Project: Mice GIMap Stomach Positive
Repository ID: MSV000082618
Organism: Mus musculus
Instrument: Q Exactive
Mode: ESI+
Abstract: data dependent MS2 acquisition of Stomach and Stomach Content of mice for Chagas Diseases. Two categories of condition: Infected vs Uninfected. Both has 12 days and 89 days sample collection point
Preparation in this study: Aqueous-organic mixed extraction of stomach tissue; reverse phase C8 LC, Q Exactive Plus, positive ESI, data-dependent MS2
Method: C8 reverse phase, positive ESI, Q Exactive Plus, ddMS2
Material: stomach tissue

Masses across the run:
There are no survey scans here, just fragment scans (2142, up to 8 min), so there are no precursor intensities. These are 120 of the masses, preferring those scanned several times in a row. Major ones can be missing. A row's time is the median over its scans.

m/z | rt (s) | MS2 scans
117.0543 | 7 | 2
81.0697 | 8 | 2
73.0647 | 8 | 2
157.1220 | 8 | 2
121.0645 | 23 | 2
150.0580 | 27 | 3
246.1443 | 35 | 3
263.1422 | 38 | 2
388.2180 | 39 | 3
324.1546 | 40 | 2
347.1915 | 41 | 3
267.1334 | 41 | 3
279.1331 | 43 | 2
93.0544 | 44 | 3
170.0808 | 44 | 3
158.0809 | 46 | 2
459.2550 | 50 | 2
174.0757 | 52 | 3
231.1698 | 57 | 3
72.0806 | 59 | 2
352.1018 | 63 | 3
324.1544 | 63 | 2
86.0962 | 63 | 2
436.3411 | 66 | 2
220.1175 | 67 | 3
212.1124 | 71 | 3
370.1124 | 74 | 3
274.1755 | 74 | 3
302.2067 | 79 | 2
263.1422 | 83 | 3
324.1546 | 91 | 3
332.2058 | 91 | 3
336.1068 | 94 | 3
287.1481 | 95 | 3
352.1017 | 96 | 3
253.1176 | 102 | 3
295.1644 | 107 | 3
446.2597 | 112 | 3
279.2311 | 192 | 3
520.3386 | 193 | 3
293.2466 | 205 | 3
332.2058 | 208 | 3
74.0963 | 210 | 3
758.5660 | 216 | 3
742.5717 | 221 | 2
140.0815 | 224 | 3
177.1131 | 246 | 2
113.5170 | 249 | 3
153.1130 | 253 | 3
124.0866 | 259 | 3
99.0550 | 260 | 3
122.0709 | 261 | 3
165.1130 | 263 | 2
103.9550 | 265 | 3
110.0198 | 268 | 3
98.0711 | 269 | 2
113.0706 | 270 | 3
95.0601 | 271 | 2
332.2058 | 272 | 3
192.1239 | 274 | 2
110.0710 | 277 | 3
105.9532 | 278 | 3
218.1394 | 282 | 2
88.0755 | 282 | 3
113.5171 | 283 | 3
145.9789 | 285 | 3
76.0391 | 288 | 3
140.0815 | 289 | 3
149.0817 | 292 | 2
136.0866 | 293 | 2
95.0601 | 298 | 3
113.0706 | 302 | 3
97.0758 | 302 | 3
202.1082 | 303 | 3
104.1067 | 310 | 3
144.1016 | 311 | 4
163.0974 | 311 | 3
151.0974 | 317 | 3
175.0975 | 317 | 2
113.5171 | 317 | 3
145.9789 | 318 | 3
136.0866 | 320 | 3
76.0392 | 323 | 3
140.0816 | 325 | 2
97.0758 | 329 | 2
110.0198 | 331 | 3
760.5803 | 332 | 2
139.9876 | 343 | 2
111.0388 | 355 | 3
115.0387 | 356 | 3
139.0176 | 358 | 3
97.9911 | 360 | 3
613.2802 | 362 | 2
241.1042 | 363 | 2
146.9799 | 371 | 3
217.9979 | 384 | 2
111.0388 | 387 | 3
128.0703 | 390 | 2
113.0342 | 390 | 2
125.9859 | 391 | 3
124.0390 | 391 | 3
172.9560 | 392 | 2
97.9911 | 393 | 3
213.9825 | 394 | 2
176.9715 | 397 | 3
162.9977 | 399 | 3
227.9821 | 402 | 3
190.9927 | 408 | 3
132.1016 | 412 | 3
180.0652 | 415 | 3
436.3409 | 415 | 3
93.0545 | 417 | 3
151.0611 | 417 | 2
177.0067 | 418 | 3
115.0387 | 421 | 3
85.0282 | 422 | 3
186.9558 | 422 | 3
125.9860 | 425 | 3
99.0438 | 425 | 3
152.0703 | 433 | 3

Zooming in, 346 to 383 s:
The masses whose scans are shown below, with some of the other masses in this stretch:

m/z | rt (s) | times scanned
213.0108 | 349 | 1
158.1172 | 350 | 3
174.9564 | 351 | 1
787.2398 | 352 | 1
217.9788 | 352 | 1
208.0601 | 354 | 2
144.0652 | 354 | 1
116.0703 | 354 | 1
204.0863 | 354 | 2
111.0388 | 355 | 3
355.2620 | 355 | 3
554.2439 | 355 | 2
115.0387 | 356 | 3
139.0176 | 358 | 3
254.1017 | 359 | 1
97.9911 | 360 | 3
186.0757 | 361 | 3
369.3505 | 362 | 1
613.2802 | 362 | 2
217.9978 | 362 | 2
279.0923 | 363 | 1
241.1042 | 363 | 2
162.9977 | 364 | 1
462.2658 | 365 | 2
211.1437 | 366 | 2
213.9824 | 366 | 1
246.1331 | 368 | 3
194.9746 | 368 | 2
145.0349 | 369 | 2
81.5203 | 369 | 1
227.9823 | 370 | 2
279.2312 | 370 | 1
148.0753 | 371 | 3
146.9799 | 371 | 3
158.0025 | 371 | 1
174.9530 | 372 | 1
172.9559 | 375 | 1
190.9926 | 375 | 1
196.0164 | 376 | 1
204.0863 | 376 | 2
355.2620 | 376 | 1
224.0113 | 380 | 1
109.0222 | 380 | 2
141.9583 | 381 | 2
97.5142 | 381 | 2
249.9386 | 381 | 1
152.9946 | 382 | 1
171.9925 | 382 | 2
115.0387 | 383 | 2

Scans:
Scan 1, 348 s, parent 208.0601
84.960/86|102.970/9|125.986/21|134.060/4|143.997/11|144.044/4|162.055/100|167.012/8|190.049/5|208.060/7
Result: Losses from the precursor: CH2O2 to 162.055. C10H10NO4+; most likely C10H9NO4 as [M+H]+. No structure assigned. Some main peaks are unassigned, so the spectrum may be mixed.

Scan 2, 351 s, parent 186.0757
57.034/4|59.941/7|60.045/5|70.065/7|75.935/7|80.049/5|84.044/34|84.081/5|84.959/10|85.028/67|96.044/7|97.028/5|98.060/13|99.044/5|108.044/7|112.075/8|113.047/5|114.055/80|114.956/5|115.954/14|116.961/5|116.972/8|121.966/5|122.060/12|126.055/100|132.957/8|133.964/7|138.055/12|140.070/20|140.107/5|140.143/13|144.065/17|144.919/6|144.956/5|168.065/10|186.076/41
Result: Ion formula C8H12NO4+; adduct and structure open. Confidence 1.00.

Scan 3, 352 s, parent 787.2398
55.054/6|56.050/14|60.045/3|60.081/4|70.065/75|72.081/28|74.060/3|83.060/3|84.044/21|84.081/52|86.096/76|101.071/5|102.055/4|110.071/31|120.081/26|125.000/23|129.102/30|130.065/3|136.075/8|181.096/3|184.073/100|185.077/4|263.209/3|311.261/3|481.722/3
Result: Small ions: 129.102 C6H13N2O+, 110.071 C5H8N3+, 86.096 C5H12N+, 84.081 C5H10N+, 70.065 C4H8N+. Commonly read as 110.071 (histidine immonium), 84.081 (lysine or pipecolate immonium), 70.065 (proline immonium), though other structures fit.

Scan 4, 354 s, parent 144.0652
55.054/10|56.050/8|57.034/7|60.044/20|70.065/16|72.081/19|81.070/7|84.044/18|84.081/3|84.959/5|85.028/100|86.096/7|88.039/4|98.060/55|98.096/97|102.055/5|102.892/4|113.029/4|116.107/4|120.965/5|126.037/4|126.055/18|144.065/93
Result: Ion formula C6H10NO3+; adduct and structure open. Confidence 1.00.

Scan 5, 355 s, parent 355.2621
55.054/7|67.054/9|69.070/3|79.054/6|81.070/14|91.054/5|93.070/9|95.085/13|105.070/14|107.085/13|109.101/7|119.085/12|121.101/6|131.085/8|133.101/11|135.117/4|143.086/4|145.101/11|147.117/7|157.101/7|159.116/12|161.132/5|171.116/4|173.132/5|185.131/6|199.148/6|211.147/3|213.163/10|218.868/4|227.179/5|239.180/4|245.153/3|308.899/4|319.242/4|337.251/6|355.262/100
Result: Peaks explained: 105.070 C8H9+, 81.070 C6H9+. Ion formula C24H35O2+; adduct and structure open. Confidence 1.00. Likely class: Steroids and steroid derivatives.

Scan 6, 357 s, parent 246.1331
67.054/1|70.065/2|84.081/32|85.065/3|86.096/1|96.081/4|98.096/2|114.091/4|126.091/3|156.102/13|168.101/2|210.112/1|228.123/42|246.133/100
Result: Assigned product ions: 228.123 C11H18NO4+, 156.102 C8H14NO2+, 126.091 C7H12NO+, 114.091 C6H12NO+, 96.081 C6H10N+, 84.081 C5H10N+. Ion formula C11H20NO5+; adduct and structure open. Confidence 0.99.

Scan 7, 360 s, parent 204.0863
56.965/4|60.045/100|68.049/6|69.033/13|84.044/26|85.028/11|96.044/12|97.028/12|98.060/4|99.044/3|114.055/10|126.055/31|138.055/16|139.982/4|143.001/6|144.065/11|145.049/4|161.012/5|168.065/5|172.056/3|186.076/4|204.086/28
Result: Ion formula C8H14NO5+; adduct and structure open. Confidence 1.00. Likely class: Organooxygen compounds.

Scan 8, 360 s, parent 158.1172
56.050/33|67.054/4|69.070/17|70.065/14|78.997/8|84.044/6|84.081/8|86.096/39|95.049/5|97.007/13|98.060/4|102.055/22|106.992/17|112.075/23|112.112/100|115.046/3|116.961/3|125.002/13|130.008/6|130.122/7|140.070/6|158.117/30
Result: C8H16NO2+; most likely C8H15NO2 as [M+H]+. No structure assigned. Confidence 0.84.
Ranked candidates for C8H15NO2 [M+H]+:
- 2-(ethenylamino)-4-methylpentanoic acid, C=CNC(CC(C)C)C(=O)O (0.12)
- 2-methyl-4-(2-methylpropyl)-1,3-oxazolidin-5-one, CC(C)CC1NC(C)OC1=O (0.04)
- none of these (0.84)

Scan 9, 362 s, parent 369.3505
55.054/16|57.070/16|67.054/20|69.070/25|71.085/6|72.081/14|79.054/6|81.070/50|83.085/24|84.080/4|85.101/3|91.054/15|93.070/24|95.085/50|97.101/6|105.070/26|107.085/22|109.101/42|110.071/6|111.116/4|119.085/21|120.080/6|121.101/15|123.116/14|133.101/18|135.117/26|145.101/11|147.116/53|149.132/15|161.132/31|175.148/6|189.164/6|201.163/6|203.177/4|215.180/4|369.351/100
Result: Formula only (level 4): ion C27H45+; adduct uncertain.

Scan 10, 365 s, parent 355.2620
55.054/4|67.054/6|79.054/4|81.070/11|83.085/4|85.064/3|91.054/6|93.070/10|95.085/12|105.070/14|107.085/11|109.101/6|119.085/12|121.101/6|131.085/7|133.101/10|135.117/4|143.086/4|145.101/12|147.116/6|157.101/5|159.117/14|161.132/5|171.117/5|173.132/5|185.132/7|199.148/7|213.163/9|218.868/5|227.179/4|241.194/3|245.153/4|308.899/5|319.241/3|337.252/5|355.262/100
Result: Assigned ions: 159.117 C12H15+, 105.070 C8H9+. Ion formula C24H35O2+; adduct and structure open. Confidence 1.00. Likely class: Steroids and steroid derivatives.

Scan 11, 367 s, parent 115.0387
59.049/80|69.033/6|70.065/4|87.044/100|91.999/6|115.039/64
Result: Assigned ions: 87.044 C4H7O2+, 69.033 C4H5O+, 59.049 C3H7O+. Ion formula C5H7O3+; adduct and structure open. Confidence 1.00.

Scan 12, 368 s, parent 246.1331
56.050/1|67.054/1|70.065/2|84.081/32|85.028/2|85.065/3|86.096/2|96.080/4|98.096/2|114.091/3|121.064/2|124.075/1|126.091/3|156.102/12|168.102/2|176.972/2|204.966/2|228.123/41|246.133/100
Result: Ion formula C11H20NO5+; adduct and structure open. Confidence 0.99.

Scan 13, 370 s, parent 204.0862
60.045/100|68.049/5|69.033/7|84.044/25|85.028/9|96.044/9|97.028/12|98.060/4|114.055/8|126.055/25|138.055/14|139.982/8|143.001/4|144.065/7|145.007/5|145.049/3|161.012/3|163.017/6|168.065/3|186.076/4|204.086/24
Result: Fragments: 138.055 C7H8NO2+, 126.055 C6H8NO2+, 97.028 C5H5O2+, 96.044 C5H6NO+, 84.044 C4H6NO+, 60.045 C2H6NO+. Ion formula C8H14NO5+; adduct and structure open. Confidence 1.00. Likely class: Organooxygen compounds.

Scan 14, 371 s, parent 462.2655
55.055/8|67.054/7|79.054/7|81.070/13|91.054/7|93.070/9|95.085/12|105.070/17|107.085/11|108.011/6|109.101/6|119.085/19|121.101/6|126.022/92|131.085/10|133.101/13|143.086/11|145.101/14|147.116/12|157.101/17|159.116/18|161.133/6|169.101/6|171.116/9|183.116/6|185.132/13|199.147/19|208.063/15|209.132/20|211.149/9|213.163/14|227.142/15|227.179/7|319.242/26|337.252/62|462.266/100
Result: Level 3: related to the [M+H-2H2O]+ ion of Taurocholic acid, CC(CCC(=O)NCCS(=O)(=O)O)C1CCC2C3C(O)CC4CC(O)CCC4(C)C3CC(O)C12C, with -H2O (-18.0106 Da). That gives C26H40NO4S+. Treat the relationship as a lead only.

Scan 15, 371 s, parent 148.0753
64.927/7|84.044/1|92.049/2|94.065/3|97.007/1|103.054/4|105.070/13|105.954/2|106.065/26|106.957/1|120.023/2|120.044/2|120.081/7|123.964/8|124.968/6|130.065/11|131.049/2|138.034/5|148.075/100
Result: Ion formula C9H10NO+; adduct and structure open. Confidence 1.00.

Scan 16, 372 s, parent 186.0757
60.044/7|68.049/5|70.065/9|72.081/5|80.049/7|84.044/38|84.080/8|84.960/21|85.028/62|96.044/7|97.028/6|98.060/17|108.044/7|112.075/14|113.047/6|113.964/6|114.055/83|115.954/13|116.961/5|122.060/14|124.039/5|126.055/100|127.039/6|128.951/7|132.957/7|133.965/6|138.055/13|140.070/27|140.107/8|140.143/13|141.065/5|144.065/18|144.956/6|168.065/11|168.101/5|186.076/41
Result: Ion formula C8H12NO4+; adduct and structure open. Confidence 1.00.

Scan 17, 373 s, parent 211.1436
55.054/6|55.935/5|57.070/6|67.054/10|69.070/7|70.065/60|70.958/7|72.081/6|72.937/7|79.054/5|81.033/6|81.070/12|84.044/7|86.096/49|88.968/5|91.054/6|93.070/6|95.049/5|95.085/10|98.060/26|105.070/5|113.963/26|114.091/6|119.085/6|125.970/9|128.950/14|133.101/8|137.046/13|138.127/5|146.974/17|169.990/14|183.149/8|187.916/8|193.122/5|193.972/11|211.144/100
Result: Assigned ions: 86.096 C5H12N+, 70.065 C4H8N+. Ion formula C11H19N2O2+; adduct and structure open. Confidence 1.00.
Ranked candidates for C11H18N2O2 [M+H]+:
- Cyclo(proline-leucine), CC(C)CC1NC(=O)C2CCCN2C1=O (0.11)
- none of these (0.89)

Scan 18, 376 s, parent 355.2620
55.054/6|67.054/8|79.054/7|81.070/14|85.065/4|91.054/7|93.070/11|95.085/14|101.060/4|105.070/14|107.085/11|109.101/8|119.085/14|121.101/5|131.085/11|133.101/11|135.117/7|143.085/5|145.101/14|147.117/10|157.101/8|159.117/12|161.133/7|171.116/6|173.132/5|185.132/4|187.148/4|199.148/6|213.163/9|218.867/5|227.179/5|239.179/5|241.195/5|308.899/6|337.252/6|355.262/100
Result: Ion formula C24H35O2+; adduct and structure open. Confidence 1.00. Likely class: Steroids and steroid derivatives.

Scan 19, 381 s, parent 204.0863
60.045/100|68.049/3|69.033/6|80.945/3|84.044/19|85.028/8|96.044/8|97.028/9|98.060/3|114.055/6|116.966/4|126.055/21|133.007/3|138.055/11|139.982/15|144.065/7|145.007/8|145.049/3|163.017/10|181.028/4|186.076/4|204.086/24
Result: Ion formula C8H14NO5+; adduct and structure open. Confidence 0.94.

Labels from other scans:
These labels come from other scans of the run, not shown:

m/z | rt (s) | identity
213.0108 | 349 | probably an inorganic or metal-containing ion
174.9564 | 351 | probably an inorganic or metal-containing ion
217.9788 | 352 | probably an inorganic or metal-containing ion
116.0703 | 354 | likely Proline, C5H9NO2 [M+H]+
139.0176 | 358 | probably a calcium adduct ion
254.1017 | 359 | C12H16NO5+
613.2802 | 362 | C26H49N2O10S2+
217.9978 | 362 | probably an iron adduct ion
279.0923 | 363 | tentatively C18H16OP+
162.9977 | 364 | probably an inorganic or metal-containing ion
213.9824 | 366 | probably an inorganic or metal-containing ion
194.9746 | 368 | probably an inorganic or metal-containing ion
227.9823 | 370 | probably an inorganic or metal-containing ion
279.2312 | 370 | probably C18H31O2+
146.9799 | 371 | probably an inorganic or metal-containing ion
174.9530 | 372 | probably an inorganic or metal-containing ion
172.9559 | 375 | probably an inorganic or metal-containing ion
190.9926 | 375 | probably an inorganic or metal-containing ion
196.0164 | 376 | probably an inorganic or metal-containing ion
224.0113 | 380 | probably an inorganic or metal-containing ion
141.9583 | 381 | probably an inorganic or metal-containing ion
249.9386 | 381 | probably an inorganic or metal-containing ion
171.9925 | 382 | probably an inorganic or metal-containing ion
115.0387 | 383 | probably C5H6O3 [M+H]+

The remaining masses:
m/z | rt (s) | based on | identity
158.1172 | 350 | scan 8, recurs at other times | probably C8H15NO2 [M+H]+ (perhaps background, or a peak's tail)
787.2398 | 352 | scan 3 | unknown
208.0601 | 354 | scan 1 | probably C10H9NO4 [M+H]+ (the spectrum may be mixed)
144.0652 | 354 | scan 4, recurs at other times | C6H10NO3+ (perhaps background, or a peak's tail)
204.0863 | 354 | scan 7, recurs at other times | C8H14NO5+ (perhaps background, or a peak's tail)
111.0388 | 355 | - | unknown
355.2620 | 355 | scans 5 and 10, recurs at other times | C24H35O2+ (perhaps background, or a peak's tail)
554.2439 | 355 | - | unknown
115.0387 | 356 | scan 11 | C5H7O3+
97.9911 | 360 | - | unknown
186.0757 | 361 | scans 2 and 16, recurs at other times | C8H12NO4+ (perhaps background, or a peak's tail)
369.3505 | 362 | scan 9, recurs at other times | C27H45+ (perhaps background, or a peak's tail)
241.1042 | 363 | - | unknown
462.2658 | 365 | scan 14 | C26H40NO4S+
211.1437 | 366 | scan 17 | C11H19N2O2+
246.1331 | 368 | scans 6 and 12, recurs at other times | C11H20NO5+ (perhaps background, or a peak's tail)
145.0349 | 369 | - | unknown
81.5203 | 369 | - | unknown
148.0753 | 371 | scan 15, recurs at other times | C9H10NO+ (perhaps background, or a peak's tail)
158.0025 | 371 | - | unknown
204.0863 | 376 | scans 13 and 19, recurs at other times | C8H14NO5+ (perhaps background, or a peak's tail)
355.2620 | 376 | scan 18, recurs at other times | C24H35O2+ (perhaps background, or a peak's tail)
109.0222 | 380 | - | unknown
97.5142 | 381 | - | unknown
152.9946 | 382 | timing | probably [M+K]+ of the molecule that gives 115.0387 (C5H6O3)

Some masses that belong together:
- At 383 s, 2 masses probably come from one molecule, C5H6O3: 115.0387 [M+H]+ and 152.9946 [M+K]+.